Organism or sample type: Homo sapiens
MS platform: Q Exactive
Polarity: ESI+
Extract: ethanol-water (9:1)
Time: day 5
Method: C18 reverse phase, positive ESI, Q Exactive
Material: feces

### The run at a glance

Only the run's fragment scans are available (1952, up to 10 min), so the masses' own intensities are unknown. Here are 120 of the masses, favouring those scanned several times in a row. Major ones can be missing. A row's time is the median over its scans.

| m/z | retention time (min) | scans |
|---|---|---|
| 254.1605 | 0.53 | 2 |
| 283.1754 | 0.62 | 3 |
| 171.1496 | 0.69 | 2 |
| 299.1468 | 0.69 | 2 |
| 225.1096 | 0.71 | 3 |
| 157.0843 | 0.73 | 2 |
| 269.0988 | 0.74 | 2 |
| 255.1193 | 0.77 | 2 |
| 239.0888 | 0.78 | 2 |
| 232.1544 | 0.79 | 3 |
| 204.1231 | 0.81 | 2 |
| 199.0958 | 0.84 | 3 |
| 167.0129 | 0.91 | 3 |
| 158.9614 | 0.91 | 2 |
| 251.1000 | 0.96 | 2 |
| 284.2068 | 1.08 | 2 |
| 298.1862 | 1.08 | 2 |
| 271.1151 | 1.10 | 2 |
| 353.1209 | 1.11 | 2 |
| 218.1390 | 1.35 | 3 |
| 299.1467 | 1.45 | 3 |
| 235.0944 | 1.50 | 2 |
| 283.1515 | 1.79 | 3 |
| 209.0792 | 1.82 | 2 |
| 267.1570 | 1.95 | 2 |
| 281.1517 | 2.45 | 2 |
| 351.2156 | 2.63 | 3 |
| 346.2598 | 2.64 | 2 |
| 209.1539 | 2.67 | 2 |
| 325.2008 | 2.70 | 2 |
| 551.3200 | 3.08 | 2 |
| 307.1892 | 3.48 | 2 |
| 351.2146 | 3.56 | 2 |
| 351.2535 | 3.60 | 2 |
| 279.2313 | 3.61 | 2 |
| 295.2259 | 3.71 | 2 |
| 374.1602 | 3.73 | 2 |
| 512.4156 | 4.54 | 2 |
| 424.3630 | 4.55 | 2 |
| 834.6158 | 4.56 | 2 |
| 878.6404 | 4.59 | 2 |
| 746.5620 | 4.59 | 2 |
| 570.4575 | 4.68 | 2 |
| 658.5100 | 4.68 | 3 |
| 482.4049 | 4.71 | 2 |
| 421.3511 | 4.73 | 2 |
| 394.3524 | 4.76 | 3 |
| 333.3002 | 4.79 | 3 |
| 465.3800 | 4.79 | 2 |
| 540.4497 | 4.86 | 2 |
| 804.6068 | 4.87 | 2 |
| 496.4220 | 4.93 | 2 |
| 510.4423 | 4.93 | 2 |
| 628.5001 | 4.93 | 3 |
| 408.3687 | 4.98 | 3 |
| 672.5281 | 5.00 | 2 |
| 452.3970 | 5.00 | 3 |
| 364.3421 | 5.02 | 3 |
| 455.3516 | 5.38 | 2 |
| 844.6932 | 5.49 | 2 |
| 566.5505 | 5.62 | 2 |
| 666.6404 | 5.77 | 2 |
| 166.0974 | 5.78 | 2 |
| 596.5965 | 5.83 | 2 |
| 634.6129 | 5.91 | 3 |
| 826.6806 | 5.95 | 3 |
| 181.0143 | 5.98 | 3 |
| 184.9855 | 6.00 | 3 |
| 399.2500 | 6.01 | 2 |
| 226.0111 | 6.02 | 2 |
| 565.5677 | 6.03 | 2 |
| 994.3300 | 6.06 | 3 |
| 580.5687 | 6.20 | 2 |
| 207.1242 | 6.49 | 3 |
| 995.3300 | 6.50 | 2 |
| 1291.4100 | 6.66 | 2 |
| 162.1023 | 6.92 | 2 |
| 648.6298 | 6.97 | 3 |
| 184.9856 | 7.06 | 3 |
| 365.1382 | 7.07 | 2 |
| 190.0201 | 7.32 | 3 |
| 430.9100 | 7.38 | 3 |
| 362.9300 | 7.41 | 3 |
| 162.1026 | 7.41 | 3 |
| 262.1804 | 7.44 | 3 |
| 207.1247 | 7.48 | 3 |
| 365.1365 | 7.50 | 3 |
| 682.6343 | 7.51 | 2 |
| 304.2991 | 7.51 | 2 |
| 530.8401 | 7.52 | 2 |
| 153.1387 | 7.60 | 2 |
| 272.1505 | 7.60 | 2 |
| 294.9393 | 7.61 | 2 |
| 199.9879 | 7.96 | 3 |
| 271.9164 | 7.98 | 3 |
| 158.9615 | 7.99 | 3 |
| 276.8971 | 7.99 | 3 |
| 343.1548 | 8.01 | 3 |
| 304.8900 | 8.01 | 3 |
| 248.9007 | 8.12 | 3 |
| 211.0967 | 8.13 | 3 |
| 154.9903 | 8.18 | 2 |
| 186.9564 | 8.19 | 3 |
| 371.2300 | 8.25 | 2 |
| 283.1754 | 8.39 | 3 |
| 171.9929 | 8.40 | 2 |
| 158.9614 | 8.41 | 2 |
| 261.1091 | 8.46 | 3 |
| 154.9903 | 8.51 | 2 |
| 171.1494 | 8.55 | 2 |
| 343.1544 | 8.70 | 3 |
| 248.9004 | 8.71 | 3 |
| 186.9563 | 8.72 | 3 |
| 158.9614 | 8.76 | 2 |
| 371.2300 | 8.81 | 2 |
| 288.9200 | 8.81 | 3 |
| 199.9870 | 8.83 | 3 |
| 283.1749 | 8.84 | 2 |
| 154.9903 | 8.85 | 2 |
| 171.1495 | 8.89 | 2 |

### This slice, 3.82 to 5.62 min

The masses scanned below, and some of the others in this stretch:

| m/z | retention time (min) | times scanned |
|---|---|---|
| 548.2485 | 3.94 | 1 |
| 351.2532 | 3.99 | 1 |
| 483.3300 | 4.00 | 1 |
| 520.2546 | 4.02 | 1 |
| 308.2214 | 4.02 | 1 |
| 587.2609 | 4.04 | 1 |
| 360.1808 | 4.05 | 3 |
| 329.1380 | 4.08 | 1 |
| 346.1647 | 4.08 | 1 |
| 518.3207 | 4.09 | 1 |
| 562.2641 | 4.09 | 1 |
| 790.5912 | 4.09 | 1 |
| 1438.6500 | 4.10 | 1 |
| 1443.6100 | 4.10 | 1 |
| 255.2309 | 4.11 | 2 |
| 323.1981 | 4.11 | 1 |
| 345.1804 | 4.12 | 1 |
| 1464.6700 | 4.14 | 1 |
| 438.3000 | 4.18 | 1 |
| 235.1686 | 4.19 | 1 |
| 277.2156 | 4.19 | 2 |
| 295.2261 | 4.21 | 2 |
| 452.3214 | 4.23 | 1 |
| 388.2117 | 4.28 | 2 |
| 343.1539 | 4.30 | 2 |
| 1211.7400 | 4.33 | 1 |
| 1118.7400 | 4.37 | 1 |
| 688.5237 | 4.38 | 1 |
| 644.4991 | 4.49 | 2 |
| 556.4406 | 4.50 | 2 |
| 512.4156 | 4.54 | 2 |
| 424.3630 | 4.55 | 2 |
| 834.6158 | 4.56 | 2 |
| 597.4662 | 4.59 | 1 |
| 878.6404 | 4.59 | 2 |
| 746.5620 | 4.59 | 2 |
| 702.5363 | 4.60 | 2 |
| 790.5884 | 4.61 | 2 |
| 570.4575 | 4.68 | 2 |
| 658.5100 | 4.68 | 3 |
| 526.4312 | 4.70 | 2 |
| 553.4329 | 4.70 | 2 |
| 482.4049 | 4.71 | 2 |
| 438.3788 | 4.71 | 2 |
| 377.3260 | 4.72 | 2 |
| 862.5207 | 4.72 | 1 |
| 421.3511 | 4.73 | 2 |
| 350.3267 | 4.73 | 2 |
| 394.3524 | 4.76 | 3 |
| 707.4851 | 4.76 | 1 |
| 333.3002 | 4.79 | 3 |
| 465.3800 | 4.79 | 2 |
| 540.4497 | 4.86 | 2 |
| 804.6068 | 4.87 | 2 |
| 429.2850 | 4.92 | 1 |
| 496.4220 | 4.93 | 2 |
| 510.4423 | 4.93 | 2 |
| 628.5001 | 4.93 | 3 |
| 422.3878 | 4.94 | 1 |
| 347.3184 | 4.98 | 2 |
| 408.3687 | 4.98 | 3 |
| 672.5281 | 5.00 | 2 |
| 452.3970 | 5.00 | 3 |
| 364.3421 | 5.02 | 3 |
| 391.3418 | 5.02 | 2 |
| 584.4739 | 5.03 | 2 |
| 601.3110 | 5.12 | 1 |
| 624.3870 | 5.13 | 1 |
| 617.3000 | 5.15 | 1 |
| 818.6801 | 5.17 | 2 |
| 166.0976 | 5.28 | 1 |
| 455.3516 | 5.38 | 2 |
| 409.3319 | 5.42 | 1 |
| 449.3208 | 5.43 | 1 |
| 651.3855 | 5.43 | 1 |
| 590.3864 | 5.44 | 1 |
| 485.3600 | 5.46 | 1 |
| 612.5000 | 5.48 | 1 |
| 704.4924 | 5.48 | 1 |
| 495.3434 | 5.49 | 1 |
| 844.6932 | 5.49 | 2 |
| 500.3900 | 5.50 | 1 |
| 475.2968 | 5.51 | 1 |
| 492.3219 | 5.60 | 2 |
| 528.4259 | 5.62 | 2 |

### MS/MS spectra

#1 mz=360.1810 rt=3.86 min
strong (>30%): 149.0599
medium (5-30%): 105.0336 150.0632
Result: Tentative composition C20H26NO5+. Confidence 0.53.
Fragment ions:
- 149.0599 = C9H9O2+
- 105.0336 = C7H5O+

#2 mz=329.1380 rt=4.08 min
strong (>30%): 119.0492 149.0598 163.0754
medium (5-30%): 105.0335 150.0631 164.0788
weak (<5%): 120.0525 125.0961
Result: Tentatively 2-(2-benzoyloxyethoxy)ethyl 4-methylbenzoate, Cc1ccc(C(=O)OCCOCCOC(=O)c2ccccc2)cc1 (C19H20O5, [M+H]+). Confidence 0.62. Likely class: Benzene and substituted derivatives.
Fragment ions:
- 163.0754 = C10H11O2+
- 149.0598 = C9H9O2+
- 125.0961 = C8H13O+
- 119.0492 = C8H7O+
- 105.0335 = C7H5O+
Chance of each structure for C19H20O5 [M+H]+:
- 2-(2-benzoyloxyethoxy)ethyl 4-methylbenzoate, Cc1ccc(C(=O)OCCOCCOC(=O)c2ccccc2)cc1 62%
- something else 38%

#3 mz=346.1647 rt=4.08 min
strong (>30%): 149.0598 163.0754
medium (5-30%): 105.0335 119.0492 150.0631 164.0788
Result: Elutes with scan 2, and together they fit one molecule, C19H20O5, as [M+H]+ there and [M+NH4]+ here. [M+NH4]+ of C19H20O5; a weak lead is 2-(2-benzoyloxyethoxy)ethyl 4-methylbenzoate, Cc1ccc(C(=O)OCCOCCOC(=O)c2ccccc2)cc1 or something close to it. Confidence 0.51. Likely class: Benzene and substituted derivatives.
Fragment ions:
- 163.0754 = C10H11O2+
- 149.0598 = C9H9O2+
- 119.0492 = C8H7O+
- 105.0335 = C7H5O+
Chance of each structure for C19H20O5 [M+NH4]+:
- 2-(2-benzoyloxyethoxy)ethyl 4-methylbenzoate, Cc1ccc(C(=O)OCCOCCOC(=O)c2ccccc2)cc1 39%
- Cc1cccc(C(=O)OCCOCCOC(=O)c2ccccc2)c1 (in silico) 4%
- something else 57%

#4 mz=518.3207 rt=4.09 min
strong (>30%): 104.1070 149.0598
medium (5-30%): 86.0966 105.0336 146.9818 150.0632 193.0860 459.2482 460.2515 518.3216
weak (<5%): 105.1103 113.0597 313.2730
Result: Likely the lipid LPC 16:0 (C24H50NO7P, [M+Na]+). Confidence 0.72.
Fragment ions:
- 518.3216 = C24H50NNaO7P+ (precursor)
- 459.2482 = C21H41NaO7P+ loss of C3H9N
- 313.2730 = C19H37O3+
- 193.0860 = C11H13O3+
- 149.0598 = C9H9O2+
- 146.9818 = C2H5NaO4P+
- 113.0597 = C6H9O2+
- 105.0336 = C7H5O+
- 104.1070 = C5H14NO+
- 86.0966 = C5H12N+

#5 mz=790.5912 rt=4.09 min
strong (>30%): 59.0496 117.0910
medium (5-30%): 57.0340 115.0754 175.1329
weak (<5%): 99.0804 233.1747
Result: [M+NH4]+ of C39H80O14, probably CC(O)COC(C)COC(C)COC(C)COC(C)COC(C)COC(C)COC(C)COC(C)COC(C)COC(C)COC(C)COC(C)CO. Confidence 0.77. Likely class: Organooxygen compounds.
Fragment ions:
- 233.1747 = C12H25O4+
- 175.1329 = C9H19O3+
- 117.0910 = C6H13O2+
- 115.0754 = C6H11O2+
- 59.0496 = C3H7O+
- 57.0340 = C3H5O+
Chance of each structure for C39H80O14 [M+NH4]+:
- CC(O)COC(C)COC(C)COC(C)COC(C)COC(C)COC(C)COC(C)COC(C)COC(C)COC(C)COC(C)COC(C)CO 77%
- something else 23%

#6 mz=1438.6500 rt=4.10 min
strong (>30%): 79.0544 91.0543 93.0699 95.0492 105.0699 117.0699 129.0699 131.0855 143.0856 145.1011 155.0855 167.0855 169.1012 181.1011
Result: By mass alone: 169.1012 C13H13+, 155.0855 C12H11+, 145.1011 C11H13+, 143.0856 C11H11+, 131.0855 C10H11+, 129.0699 C10H9+, 117.0699 C9H9+, 105.0699 C8H9+, 93.0699 C7H9+, 91.0543 C7H7+, 79.0544 C6H7+.

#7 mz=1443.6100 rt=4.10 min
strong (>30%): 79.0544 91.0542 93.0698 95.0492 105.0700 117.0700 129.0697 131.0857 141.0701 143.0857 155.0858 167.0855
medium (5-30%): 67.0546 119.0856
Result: By mass alone: 155.0858 C12H11+, 143.0857 C11H11+, 141.0701 C11H9+, 131.0857 C10H11+, 129.0697 C10H9+, 119.0856 C9H11+, 117.0700 C9H9+, 105.0700 C8H9+, 93.0698 C7H9+, 91.0542 C7H7+, 79.0544 C6H7+, 67.0546 C5H7+.

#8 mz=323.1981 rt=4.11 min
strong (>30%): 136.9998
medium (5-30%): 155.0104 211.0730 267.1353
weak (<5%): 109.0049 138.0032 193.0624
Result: [M+H]+ of C15H31O5P, probably butyl 3-dibutoxyphosphorylpropanoate, CCCCOC(=O)CCP(=O)(OCCCC)OCCCC. Confidence 0.73. Likely class: Organic phosphonic acids and derivatives.
Fragment ions:
- 267.1353 = C11H24O5P+ loss of C4H8
- 211.0730 = C7H16O5P+
- 193.0624 = C7H14O4P+
- 155.0104 = C3H8O5P+
- 136.9998 = C3H6O4P+
Chance of each structure for C15H31O5P [M+H]+:
- butyl 3-dibutoxyphosphorylpropanoate, CCCCOC(=O)CCP(=O)(OCCCC)OCCCC 73%
- something else 27%

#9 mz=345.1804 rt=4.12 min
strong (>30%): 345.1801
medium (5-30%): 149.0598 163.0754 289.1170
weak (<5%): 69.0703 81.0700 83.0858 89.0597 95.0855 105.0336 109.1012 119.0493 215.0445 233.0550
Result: Appears at about the same time as scan 8, and the two masses fit one molecule, C15H31O5P, as [M+H]+ there and [M+Na]+ here. From this scan alone: Tentative composition C19H25N2O4+. The call may need more than this one scan. Confidence 0.52.
Fragment ions:
- 345.1801 = C19H25N2O4+ (precursor)
- 289.1170 = C15H17N2O4+ loss of C4H8
- 233.0550 = C11H9N2O4+
- 215.0445 = C11H7N2O3+
- 163.0754 = C10H11O2+
- 149.0598 = C9H9O2+
- 119.0493 = C8H7O+
- 109.1012 = C8H13+
- 105.0336 = C7H5O+
- 95.0855 = C7H11+
- 83.0858 = C6H11+
- 81.0700 = C6H9+
- 69.0703 = C5H9+

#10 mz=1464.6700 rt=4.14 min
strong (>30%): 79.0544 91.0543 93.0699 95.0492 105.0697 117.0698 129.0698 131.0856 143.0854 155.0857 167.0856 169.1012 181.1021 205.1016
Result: By mass alone: 169.1012 C13H13+, 155.0857 C12H11+, 143.0854 C11H11+, 131.0856 C10H11+, 129.0698 C10H9+, 117.0698 C9H9+, 105.0697 C8H9+, 93.0699 C7H9+, 91.0543 C7H7+, 79.0544 C6H7+.

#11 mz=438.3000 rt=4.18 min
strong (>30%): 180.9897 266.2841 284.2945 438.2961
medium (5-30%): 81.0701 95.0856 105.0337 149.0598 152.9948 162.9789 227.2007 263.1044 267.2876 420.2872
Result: Ion C21H45NO6P+, likely [M+H]+ of C21H44NO6P; structure open. Confidence 0.84. Likely class: Glycerophospholipids. This scan alone may not settle the call.
Fragment ions:
- 438.2961 = C21H45NO6P+ (precursor)
- 420.2872 = C21H43NO5P+ loss of H2O
- 284.2945 = C18H38NO+
- 266.2841 = C18H36N+
- 227.2007 = C14H27O2+
- 180.9897 = C4H6O6P+
- 162.9789 = C4H4O5P+
- 152.9948 = C3H6O5P+
- 149.0598 = C9H9O2+
- 105.0337 = C7H5O+
- 95.0856 = C7H11+
- 81.0701 = C6H9+
Chance of each structure for C21H44NO6P [M+H]+:
- CCCCCCCCCCCCCCC=CNCCOP(=O)(O)OCC(O)CO (in silico) 5%
- CCCCCCCCCCCCCCC=COCC(CO)OP(=O)(O)OCCN 4%
- something else 91%

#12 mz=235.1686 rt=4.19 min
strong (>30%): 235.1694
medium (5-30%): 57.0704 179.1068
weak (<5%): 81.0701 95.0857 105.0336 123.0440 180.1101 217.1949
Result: [M+H]+ of C15H22O2, probably 3,5-Ditert-butyl-4-hydroxybenzaldehyde, CC(C)(C)c1cc(C=O)cc(C(C)(C)C)c1O. Confidence 0.87.
Fragment ions:
- 235.1694 = C15H23O2+ (precursor)
- 179.1068 = C11H15O2+ (*c1cc(C=O)cc(C(C)(C)C)c1O)
- 123.0440 = C7H7O2+
- 105.0336 = C7H5O+ benzoyl
- 95.0857 = C7H11+
- 57.0704 = C4H9+ (*C(C)(C)C)
Chance of each structure for C15H22O2 [M+H]+:
- 3,5-Ditert-butyl-4-hydroxybenzaldehyde, CC(C)(C)c1cc(C=O)cc(C(C)(C)C)c1O 87%
- 3,5-Di-tert-butylsalicylaldehyde, CC(C)(C)c1cc(C=O)c(O)c(C(C)(C)C)c1 6%
- something else 7%

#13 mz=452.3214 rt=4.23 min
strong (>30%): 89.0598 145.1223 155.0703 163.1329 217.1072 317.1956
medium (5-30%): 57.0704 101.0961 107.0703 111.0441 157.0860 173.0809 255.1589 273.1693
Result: [M+NH4]+ of C22H42O8, probably Bis[2-(2-butoxyethoxy)ethyl] hexandioate, CCCCOCCOCCOC(=O)CCCCC(=O)OCCOCCOCCCC. Confidence 0.71.
Fragment ions:
- 217.1072 = C10H17O5+
- 173.0809 = C8H13O4+
- 163.1329 = C8H19O3+ (*OCCOCCOCCCC)
- 157.0860 = C8H13O3+
- 155.0703 = C8H11O3+
- 145.1223 = C8H17O2+ (*CCOCCOCCCC)
- 111.0441 = C6H7O2+
- 107.0703 = C4H11O3+
- 101.0961 = C6H13O+ (*CCOCCCC)
- 89.0598 = C4H9O2+
- 57.0704 = C4H9+ (*CCCC)
Chance of each structure for C22H42O8 [M+NH4]+:
- Bis[2-(2-butoxyethoxy)ethyl] hexandioate, CCCCOCCOCCOC(=O)CCCCC(=O)OCCOCCOCCCC 71%
- bis[2-(2-butoxyethoxy)ethyl] 2-propylpropanedioate, CCCCOCCOCCOC(=O)C(CCC)C(=O)OCCOCCOCCCC 3%
- something else 26%

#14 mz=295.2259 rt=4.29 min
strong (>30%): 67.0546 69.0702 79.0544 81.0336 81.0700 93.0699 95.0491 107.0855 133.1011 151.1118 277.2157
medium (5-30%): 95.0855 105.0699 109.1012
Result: Tentatively the lipid FA 18:3;O (C18H30O3, [M+H]+). Confidence 0.56.
Fragment ions:
- 277.2157 = C18H29O2+ loss of H2O
- 151.1118 = C10H15O+
- 133.1011 = C10H13+
- 109.1012 = C8H13+
- 107.0855 = C8H11+
- 105.0699 = C8H9+
- 95.0855 = C7H11+
- 95.0491 = C6H7O+
- 93.0699 = C7H9+
- 81.0700 = C6H9+
- 81.0336 = C5H5O+
- 79.0544 = C6H7+
- 69.0702 = C5H9+
- 67.0546 = C5H7+

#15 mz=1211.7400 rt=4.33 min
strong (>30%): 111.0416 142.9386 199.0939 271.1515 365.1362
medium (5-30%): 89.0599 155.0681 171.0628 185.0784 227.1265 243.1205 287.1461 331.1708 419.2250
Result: Tentatively CCCCCCCCCc1ccc(OCCOCCOCCOCCOCCOCCOCCOCCOCCOCCOCCOCCOCCOCCOCCOCCOCCOCCOCCOCCOCCOCCO)cc1 (C59H112O23, [M+Na]+). Another ion of the same compound would help confirm this. Confidence 0.63.
Fragment ions:
- 287.1461 = C12H24NaO6+
- 271.1515 = C12H24NaO5+
- 243.1205 = C10H20NaO5+
- 199.0939 = C8H16NaO4+
- 185.0784 = C7H14NaO4+
- 171.0628 = C6H12NaO4+
- 155.0681 = C6H12NaO3+
- 111.0416 = C4H8NaO2+
- 89.0599 = C4H9O2+

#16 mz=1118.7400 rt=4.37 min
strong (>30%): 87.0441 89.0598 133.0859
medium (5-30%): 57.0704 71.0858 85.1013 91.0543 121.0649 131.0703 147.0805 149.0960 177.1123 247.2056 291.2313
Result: By mass alone: 91.0543 C7H7+, 89.0598 C4H9O2+, 87.0441 C4H7O2+, 85.1013 C6H13+, 71.0858 C5H11+, 57.0704 C4H9+.

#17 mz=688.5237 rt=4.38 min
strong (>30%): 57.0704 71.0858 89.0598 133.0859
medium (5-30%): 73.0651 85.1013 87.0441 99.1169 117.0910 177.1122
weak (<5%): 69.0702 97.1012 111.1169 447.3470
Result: [M+NH4]+ of C34H70O12; a weak lead is CCCCCCCCCCCCOCCOCCOCCOCCOCCOCCOCCOCCOCCOCCOCCO or something close to it. Confidence 0.57. Likely class: Organooxygen compounds.
Fragment ions:
- 177.1122 = C8H17O4+
- 133.0859 = C6H13O3+
- 117.0910 = C6H13O2+
- 111.1169 = C8H15+
- 99.1169 = C7H15+
- 97.1012 = C7H13+
- 89.0598 = C4H9O2+
- 87.0441 = C4H7O2+
- 85.1013 = C6H13+
- 73.0651 = C4H9O+
- 71.0858 = C5H11+
- 69.0702 = C5H9+
- 57.0704 = C4H9+

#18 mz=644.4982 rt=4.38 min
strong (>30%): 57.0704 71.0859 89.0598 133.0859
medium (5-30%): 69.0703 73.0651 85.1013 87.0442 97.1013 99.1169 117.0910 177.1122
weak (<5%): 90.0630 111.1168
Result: [M+NH4]+ of C32H66O11; a weak lead is CCCCCCCCCCCCOCCOCCOCCOCCOCCOCCOCCOCCOCCOCCO or something close to it. Confidence 0.54. Likely class: Organooxygen compounds.
Fragment ions:
- 177.1122 = C8H17O4+
- 133.0859 = C6H13O3+
- 117.0910 = C6H13O2+
- 111.1168 = C8H15+
- 99.1169 = C7H15+
- 97.1013 = C7H13+
- 89.0598 = C4H9O2+
- 87.0442 = C4H7O2+
- 85.1013 = C6H13+
- 73.0651 = C4H9O+
- 71.0859 = C5H11+
- 69.0703 = C5H9+
- 57.0704 = C4H9+

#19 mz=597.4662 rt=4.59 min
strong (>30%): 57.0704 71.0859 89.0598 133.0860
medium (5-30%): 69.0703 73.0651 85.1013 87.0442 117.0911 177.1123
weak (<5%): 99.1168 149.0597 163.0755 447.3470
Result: Tentative composition C30H65N2O9+. Another ion of the same compound would help confirm this. Confidence 0.89.
Fragment ions:
- 177.1123 = C8H17O4+
- 149.0597 = C9H9O2+
- 133.0860 = C6H13O3+
- 117.0911 = C6H13O2+
- 99.1168 = C7H15+
- 89.0598 = C4H9O2+
- 87.0442 = C4H7O2+
- 85.1013 = C6H13+
- 73.0651 = C4H9O+
- 71.0859 = C5H11+
- 69.0703 = C5H9+
- 57.0704 = C4H9+

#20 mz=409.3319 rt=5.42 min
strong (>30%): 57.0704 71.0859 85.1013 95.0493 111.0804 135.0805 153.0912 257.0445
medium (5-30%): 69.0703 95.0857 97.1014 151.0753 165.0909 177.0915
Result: Ion formula C25H45O4+; adduct and structure open. This scan alone may not settle the call. Confidence 0.91.
Fragment ions:
- 177.0915 = C11H13O2+
- 165.0909 = C10H13O2+
- 153.0912 = C9H13O2+
- 151.0753 = C9H11O2+
- 135.0805 = C9H11O+
- 111.0804 = C7H11O+
- 97.1014 = C7H13+
- 95.0857 = C7H11+
- 95.0493 = C6H7O+
- 85.1013 = C6H13+
- 71.0859 = C5H11+
- 69.0703 = C5H9+
- 57.0704 = C4H9+

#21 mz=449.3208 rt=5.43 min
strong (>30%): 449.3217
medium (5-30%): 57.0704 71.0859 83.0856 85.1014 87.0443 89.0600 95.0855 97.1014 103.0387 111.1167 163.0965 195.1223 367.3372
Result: Tentative composition C25H46NaO5+. This scan alone may not settle the call. Confidence 0.56.
Fragment ions:
- 449.3217 = C25H46NaO5+ (precursor)
- 195.1223 = C8H19O5+
- 163.0965 = C7H15O4+
- 111.1167 = C8H15+
- 103.0387 = C4H7O3+
- 97.1014 = C7H13+
- 95.0855 = C7H11+
- 87.0443 = C4H7O2+
- 85.1014 = C6H13+
- 83.0856 = C6H11+
- 71.0859 = C5H11+
- 57.0704 = C4H9+

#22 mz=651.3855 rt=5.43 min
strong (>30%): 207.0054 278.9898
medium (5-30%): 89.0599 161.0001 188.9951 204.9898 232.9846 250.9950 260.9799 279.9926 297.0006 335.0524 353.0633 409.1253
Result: Ranked ion formulas (unconfirmed): C32H60O11P+, score 0.09. By mass alone: 89.0599 C4H9O2+.

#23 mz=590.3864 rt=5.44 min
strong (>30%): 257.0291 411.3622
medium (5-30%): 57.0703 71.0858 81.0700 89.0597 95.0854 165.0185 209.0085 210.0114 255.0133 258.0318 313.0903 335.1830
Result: By mass alone: 95.0854 C7H11+, 89.0597 C4H9O2+, 81.0700 C6H9+, 71.0858 C5H11+, 57.0703 C4H9+.

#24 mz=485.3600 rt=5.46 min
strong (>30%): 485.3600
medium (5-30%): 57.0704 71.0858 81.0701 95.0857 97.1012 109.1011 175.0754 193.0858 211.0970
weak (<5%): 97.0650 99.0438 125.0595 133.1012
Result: Ion C29H50NaO4+, likely [M+Na]+ of C29H50O4; structure open. Another ion of the same compound would help confirm this. Confidence 0.83.
Fragment ions:
- 485.3600 = C29H50NaO4+ (precursor)
- 211.0970 = C11H15O4+
- 193.0858 = C11H13O3+
- 175.0754 = C11H11O2+
- 133.1012 = C10H13+
- 125.0595 = C7H9O2+
- 109.1011 = C8H13+
- 99.0438 = C5H7O2+
- 97.1012 = C7H13+
- 97.0650 = C6H9O+
- 95.0857 = C7H11+
- 81.0701 = C6H9+
- 71.0858 = C5H11+
- 57.0704 = C4H9+

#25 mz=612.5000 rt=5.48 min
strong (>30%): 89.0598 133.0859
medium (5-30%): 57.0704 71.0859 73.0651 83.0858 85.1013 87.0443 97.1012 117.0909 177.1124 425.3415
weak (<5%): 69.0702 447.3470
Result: [M+NH4]+ of C32H66O9; a weak lead is CCCCCCCCCCCCOCCOCCOCCOCCOCCOCCOCCOCCOCCCC or something close to it. Confidence 0.63. Likely class: Organooxygen compounds.
Fragment ions:
- 117.0909 = C6H13O2+
- 97.1012 = C7H13+
- 87.0443 = C4H7O2+
- 85.1013 = C6H13+
- 83.0858 = C6H11+
- 73.0651 = C4H9O+
- 71.0859 = C5H11+
- 69.0702 = C5H9+
- 57.0704 = C4H9+

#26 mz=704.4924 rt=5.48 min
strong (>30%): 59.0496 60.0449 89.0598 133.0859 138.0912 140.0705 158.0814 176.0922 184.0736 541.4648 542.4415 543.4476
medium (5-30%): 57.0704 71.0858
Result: Ranked ion formulas (unconfirmed): C37H70NO11+, score 0.18. Losses from the precursor: C6H10O5 to 542.4415. By mass alone: 89.0598 C4H9O2+, 71.0858 C5H11+, 60.0449 C2H6NO+, 59.0496 C3H7O+, 57.0704 C4H9+.

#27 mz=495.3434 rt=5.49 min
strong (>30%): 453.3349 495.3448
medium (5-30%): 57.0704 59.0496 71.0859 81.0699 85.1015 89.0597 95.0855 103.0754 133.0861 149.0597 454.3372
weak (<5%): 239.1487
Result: Ion C30H48NaO4+, likely [M+Na]+ of C30H48O4; structure open. Confidence 0.76.
Fragment ions:
- 495.3448 = C30H48NaO4+ (precursor)
- 453.3349 = C28H46NaO3+ loss of C2H2O
- 149.0597 = C9H9O2+
- 103.0754 = C5H11O2+
- 95.0855 = C7H11+
- 85.1015 = C6H13+
- 81.0699 = C6H9+
- 71.0859 = C5H11+
- 59.0496 = C3H7O+
- 57.0704 = C4H9+
Chance of each structure for C30H48O4 [M+Na]+:
- CC(=O)Oc1cccc(CC=C(C)CCCC(C)CCCC(C)CCCC(C)C)c1OC(C)=O 8%
- CC(=O)Oc1ccc(CC=C(C)CCCC(C)CCCC(C)CCCC(C)C)cc1OC(C)=O 6%
- CC(=O)Oc1ccc(OC(C)=O)c(CC=C(C)CCCC(C)CCCC(C)CCCC(C)C)c1 5%
- something else 81%

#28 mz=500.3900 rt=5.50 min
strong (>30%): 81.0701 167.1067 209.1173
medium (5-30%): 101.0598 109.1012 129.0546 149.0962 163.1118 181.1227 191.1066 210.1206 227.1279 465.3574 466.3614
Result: By mass alone: 109.1012 C8H13+, 81.0701 C6H9+.

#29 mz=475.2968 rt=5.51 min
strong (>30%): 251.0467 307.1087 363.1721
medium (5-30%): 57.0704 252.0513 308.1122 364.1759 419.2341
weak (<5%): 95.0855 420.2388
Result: Ion C28H44O4P+, likely [M+H]+ of C28H43O4P; structure open. Confidence 0.90. Likely class: Organic phosphoric acids and derivatives.
Fragment ions:
- 419.2341 = C24H36O4P+ loss of C4H8
- 363.1721 = C20H28O4P+
- 307.1087 = C16H20O4P+
- 251.0467 = C12H12O4P+
- 57.0704 = C4H9+

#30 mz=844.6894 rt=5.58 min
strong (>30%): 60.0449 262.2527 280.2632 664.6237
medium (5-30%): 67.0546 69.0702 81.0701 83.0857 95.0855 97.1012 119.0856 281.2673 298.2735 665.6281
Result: Tentatively the lipid HexCer 42:1;O4 (C48H93NO10, [M+H]+). Confidence 0.63.
Fragment ions:
- 665.6281 = C46H81O2+
- 664.6237 = C42H82NO4+
- 298.2735 = C18H36NO2+
- 280.2632 = C18H34NO+
- 262.2527 = C18H32N+
- 119.0856 = C9H11+
- 97.1012 = C7H13+
- 95.0855 = C7H11+
- 83.0857 = C6H11+
- 81.0701 = C6H9+
- 69.0702 = C5H9+
- 67.0546 = C5H7+
- 60.0449 = C2H6NO+

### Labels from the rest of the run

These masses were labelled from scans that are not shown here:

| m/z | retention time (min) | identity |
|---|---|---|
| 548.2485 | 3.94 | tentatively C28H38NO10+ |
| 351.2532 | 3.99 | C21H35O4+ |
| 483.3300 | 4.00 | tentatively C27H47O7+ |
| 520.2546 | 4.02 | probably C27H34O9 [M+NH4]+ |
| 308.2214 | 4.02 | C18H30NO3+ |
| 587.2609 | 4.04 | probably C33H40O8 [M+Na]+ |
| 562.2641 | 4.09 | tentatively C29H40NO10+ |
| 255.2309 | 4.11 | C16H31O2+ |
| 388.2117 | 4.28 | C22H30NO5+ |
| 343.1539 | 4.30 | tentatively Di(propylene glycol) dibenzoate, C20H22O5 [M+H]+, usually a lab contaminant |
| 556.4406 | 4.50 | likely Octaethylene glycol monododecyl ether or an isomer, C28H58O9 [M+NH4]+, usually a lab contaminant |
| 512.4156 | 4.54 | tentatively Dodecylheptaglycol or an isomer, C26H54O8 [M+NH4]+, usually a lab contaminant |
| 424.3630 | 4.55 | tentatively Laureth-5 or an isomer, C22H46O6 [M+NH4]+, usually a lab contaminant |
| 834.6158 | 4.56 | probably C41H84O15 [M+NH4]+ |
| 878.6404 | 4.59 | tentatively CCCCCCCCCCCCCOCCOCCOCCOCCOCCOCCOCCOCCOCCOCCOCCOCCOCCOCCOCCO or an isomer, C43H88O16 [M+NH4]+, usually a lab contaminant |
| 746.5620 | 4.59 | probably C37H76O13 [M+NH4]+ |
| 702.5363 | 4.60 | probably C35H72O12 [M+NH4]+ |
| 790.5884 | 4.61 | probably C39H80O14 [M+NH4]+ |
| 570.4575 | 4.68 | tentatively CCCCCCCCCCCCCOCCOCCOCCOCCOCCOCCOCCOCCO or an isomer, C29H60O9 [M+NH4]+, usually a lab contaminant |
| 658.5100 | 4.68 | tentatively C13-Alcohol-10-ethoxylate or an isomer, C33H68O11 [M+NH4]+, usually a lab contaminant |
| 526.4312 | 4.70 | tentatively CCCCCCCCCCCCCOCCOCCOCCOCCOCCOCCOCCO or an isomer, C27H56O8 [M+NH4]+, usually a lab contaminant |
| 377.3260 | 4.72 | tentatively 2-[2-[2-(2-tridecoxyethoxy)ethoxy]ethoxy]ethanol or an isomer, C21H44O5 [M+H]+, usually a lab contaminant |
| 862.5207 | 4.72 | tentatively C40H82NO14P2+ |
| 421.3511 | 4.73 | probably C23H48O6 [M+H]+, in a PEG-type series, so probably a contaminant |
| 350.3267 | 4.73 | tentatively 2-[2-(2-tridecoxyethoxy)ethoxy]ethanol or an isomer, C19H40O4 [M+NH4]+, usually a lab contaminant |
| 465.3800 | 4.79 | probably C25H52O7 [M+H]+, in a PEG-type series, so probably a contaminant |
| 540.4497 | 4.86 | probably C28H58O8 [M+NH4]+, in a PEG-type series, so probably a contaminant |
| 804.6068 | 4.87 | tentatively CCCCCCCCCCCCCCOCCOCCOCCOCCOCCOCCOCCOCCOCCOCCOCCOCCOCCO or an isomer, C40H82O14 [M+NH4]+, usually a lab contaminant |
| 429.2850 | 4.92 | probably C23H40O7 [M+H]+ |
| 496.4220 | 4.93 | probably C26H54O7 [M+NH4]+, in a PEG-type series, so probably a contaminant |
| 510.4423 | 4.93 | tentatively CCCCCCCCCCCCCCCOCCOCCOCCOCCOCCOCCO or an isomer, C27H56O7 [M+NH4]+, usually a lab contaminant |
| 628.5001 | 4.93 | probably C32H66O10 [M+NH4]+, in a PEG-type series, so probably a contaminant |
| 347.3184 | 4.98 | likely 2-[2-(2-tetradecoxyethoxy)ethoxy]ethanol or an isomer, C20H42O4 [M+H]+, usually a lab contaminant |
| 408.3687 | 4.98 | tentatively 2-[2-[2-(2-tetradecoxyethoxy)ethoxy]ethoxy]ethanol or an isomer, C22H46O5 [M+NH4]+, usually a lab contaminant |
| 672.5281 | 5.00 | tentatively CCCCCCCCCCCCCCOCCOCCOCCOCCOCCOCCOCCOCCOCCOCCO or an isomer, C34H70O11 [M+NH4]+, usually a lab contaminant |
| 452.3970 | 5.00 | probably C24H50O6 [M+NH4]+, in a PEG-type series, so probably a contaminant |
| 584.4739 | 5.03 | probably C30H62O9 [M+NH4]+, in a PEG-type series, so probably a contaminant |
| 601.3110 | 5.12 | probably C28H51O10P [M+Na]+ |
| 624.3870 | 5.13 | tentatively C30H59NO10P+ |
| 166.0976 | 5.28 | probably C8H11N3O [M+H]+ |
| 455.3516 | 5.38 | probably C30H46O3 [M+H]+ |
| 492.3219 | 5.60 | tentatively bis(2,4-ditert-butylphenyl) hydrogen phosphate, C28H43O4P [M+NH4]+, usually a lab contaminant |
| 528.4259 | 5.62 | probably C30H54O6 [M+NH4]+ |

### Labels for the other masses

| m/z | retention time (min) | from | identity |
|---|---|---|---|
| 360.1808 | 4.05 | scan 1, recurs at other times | tentatively C20H26NO5+ (perhaps background, or a peak's tail) |
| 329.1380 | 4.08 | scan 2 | tentatively 2-(2-benzoyloxyethoxy)ethyl 4-methylbenzoate, C19H20O5 [M+H]+, usually a lab contaminant |
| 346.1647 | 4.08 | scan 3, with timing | probably [M+NH4]+ of the molecule that gives 329.1380 (tentatively 2-(2-benzoyloxyethoxy)ethyl 4-methylbenzoate), usually a lab contaminant |
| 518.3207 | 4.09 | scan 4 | likely LPC 16:0, C24H50NO7P [M+Na]+ |
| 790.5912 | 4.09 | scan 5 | likely CC(O)COC(C)COC(C)COC(C)COC(C)COC(C)COC(C)COC(C)COC(C)COC(C)COC(C)COC(C)COC(C)CO, C39H80O14 [M+NH4]+, usually a lab contaminant |
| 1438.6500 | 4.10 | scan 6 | unknown |
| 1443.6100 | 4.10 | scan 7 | unknown |
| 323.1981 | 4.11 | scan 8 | likely butyl 3-dibutoxyphosphorylpropanoate, C15H31O5P [M+H]+, usually a lab contaminant |
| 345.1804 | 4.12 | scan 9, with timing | tentatively C19H25N2O4+, though it may just be [M+Na]+ of the molecule that gives 323.1981 (likely butyl 3-dibutoxyphosphorylpropanoate), usually a lab contaminant |
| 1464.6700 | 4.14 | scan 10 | unknown |
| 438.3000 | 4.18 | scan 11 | probably C21H44NO6P [M+H]+ |
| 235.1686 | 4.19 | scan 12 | likely 3,5-Ditert-butyl-4-hydroxybenzaldehyde, C15H22O2 [M+H]+, usually a lab contaminant |
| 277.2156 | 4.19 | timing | probably [M+H-H2O]+ of the molecule that gives 295.2261 (tentatively FA 18:3;O) |
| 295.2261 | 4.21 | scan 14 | tentatively FA 18:3;O, C18H30O3 [M+H]+ |
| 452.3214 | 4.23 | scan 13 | likely Bis[2-(2-butoxyethoxy)ethyl] hexandioate, C22H42O8 [M+NH4]+, usually a lab contaminant |
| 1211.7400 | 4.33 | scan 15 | tentatively CCCCCCCCCc1ccc(OCCOCCOCCOCCOCCOCCOCCOCCOCCOCCOCCOCCOCCOCCOCCOCCOCCOCCOCCOCCOCCOCCO)cc1, C59H112O23 [M+Na]+, usually a lab contaminant |
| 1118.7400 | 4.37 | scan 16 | unknown |
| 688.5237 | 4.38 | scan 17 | tentatively CCCCCCCCCCCCOCCOCCOCCOCCOCCOCCOCCOCCOCCOCCOCCO or an isomer, C34H70O12 [M+NH4]+, usually a lab contaminant |
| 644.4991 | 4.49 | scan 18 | tentatively CCCCCCCCCCCCOCCOCCOCCOCCOCCOCCOCCOCCOCCOCCO or an isomer, C32H66O11 [M+NH4]+, usually a lab contaminant |
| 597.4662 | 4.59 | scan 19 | tentatively C30H65N2O9+ |
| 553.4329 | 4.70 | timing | probably [M+H]+ of the molecule that gives 570.4575 (tentatively CCCCCCCCCCCCCOCCOCCOCCOCCOCCOCCOCCOCCO or an isomer), usually a lab contaminant |
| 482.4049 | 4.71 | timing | probably [M+NH4]+ of the molecule that gives 465.3800 (C25H52O7), in a PEG-type series, so probably a contaminant |
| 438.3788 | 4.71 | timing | probably [M+NH4]+ of the molecule that gives 421.3511 (C23H48O6), in a PEG-type series, so probably a contaminant |
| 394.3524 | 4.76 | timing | probably [M+NH4]+ of the molecule that gives 377.3260 (C21H44O5), usually a lab contaminant |
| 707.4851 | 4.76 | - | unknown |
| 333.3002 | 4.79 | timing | probably [M+H]+ of the molecule that gives 350.3267 (tentatively 2-[2-(2-tridecoxyethoxy)ethoxy]ethanol or an isomer), usually a lab contaminant |
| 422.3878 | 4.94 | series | probably a PEG-type polymer or detergent, one of a series with steps of C2H4O |
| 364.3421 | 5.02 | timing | probably [M+NH4]+ of the molecule that gives 347.3184 (likely 2-[2-(2-tetradecoxyethoxy)ethoxy]ethanol or an isomer), usually a lab contaminant |
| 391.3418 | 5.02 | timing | probably [M+H]+ of the molecule that gives 408.3687 (C22H46O5), usually a lab contaminant |
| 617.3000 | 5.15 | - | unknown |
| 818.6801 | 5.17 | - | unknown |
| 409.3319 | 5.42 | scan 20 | probably C25H45O4+ |
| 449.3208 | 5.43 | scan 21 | tentatively C25H46NaO5+ |
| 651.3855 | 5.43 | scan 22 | unknown |
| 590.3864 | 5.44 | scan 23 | unknown |
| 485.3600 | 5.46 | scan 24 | probably C29H50O4 [M+Na]+ |
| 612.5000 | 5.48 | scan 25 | tentatively CCCCCCCCCCCCOCCOCCOCCOCCOCCOCCOCCOCCOCCCC or an isomer, C32H66O9 [M+NH4]+, usually a lab contaminant |
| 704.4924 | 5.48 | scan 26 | unknown |
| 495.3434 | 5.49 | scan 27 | probably C30H48O4 [M+Na]+ |
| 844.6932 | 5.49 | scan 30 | tentatively HexCer 42:1;O4, C48H93NO10 [M+H]+ |
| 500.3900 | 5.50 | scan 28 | unknown |
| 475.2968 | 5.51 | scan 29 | probably C28H43O4P [M+H]+ |

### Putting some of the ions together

- At 4.08 min, 2 masses probably come from one molecule, tentatively 2-(2-benzoyloxyethoxy)ethyl 4-methylbenzoate (C19H20O5), usually a lab contaminant: 329.1380 [M+H]+ and 346.1647 [M+NH4]+.
- At 4.21 min, 2 masses probably come from one molecule, tentatively FA 18:3;O (C18H30O3): 295.2261 [M+H]+ and 277.2156 [M+H-H2O]+.
- At 4.68 min, 2 masses probably come from one molecule, tentatively CCCCCCCCCCCCCOCCOCCOCCOCCOCCOCCOCCOCCO or an isomer (C29H60O9), usually a lab contaminant: 570.4575 [M+NH4]+ and 553.4329 [M+H]+.
- At 4.72 min, 2 masses probably come from one molecule, tentatively 2-[2-[2-(2-tridecoxyethoxy)ethoxy]ethoxy]ethanol or an isomer (C21H44O5), usually a lab contaminant: 377.3260 [M+H]+ and 394.3524 [M+NH4]+.
- At 4.73 min, 2 masses probably come from one molecule, C23H48O6, in a PEG-type series, so probably a contaminant: 421.3511 [M+H]+ and 438.3788 [M+NH4]+.
- At 4.73 min, 2 masses probably come from one molecule, tentatively 2-[2-(2-tridecoxyethoxy)ethoxy]ethanol or an isomer (C19H40O4), usually a lab contaminant: 350.3267 [M+NH4]+ and 333.3002 [M+H]+.
- At 4.79 min, 2 masses probably come from one molecule, C25H52O7, in a PEG-type series, so probably a contaminant: 465.3800 [M+H]+ and 482.4049 [M+NH4]+.
- At 4.98 min, 2 masses probably come from one molecule, likely 2-[2-(2-tetradecoxyethoxy)ethoxy]ethanol or an isomer (C20H42O4), usually a lab contaminant: 347.3184 [M+H]+ and 364.3421 [M+NH4]+.
- At 4.98 min, 2 masses probably come from one molecule, tentatively 2-[2-[2-(2-tetradecoxyethoxy)ethoxy]ethoxy]ethanol or an isomer (C22H46O5), usually a lab contaminant: 408.3687 [M+NH4]+ and 391.3418 [M+H]+.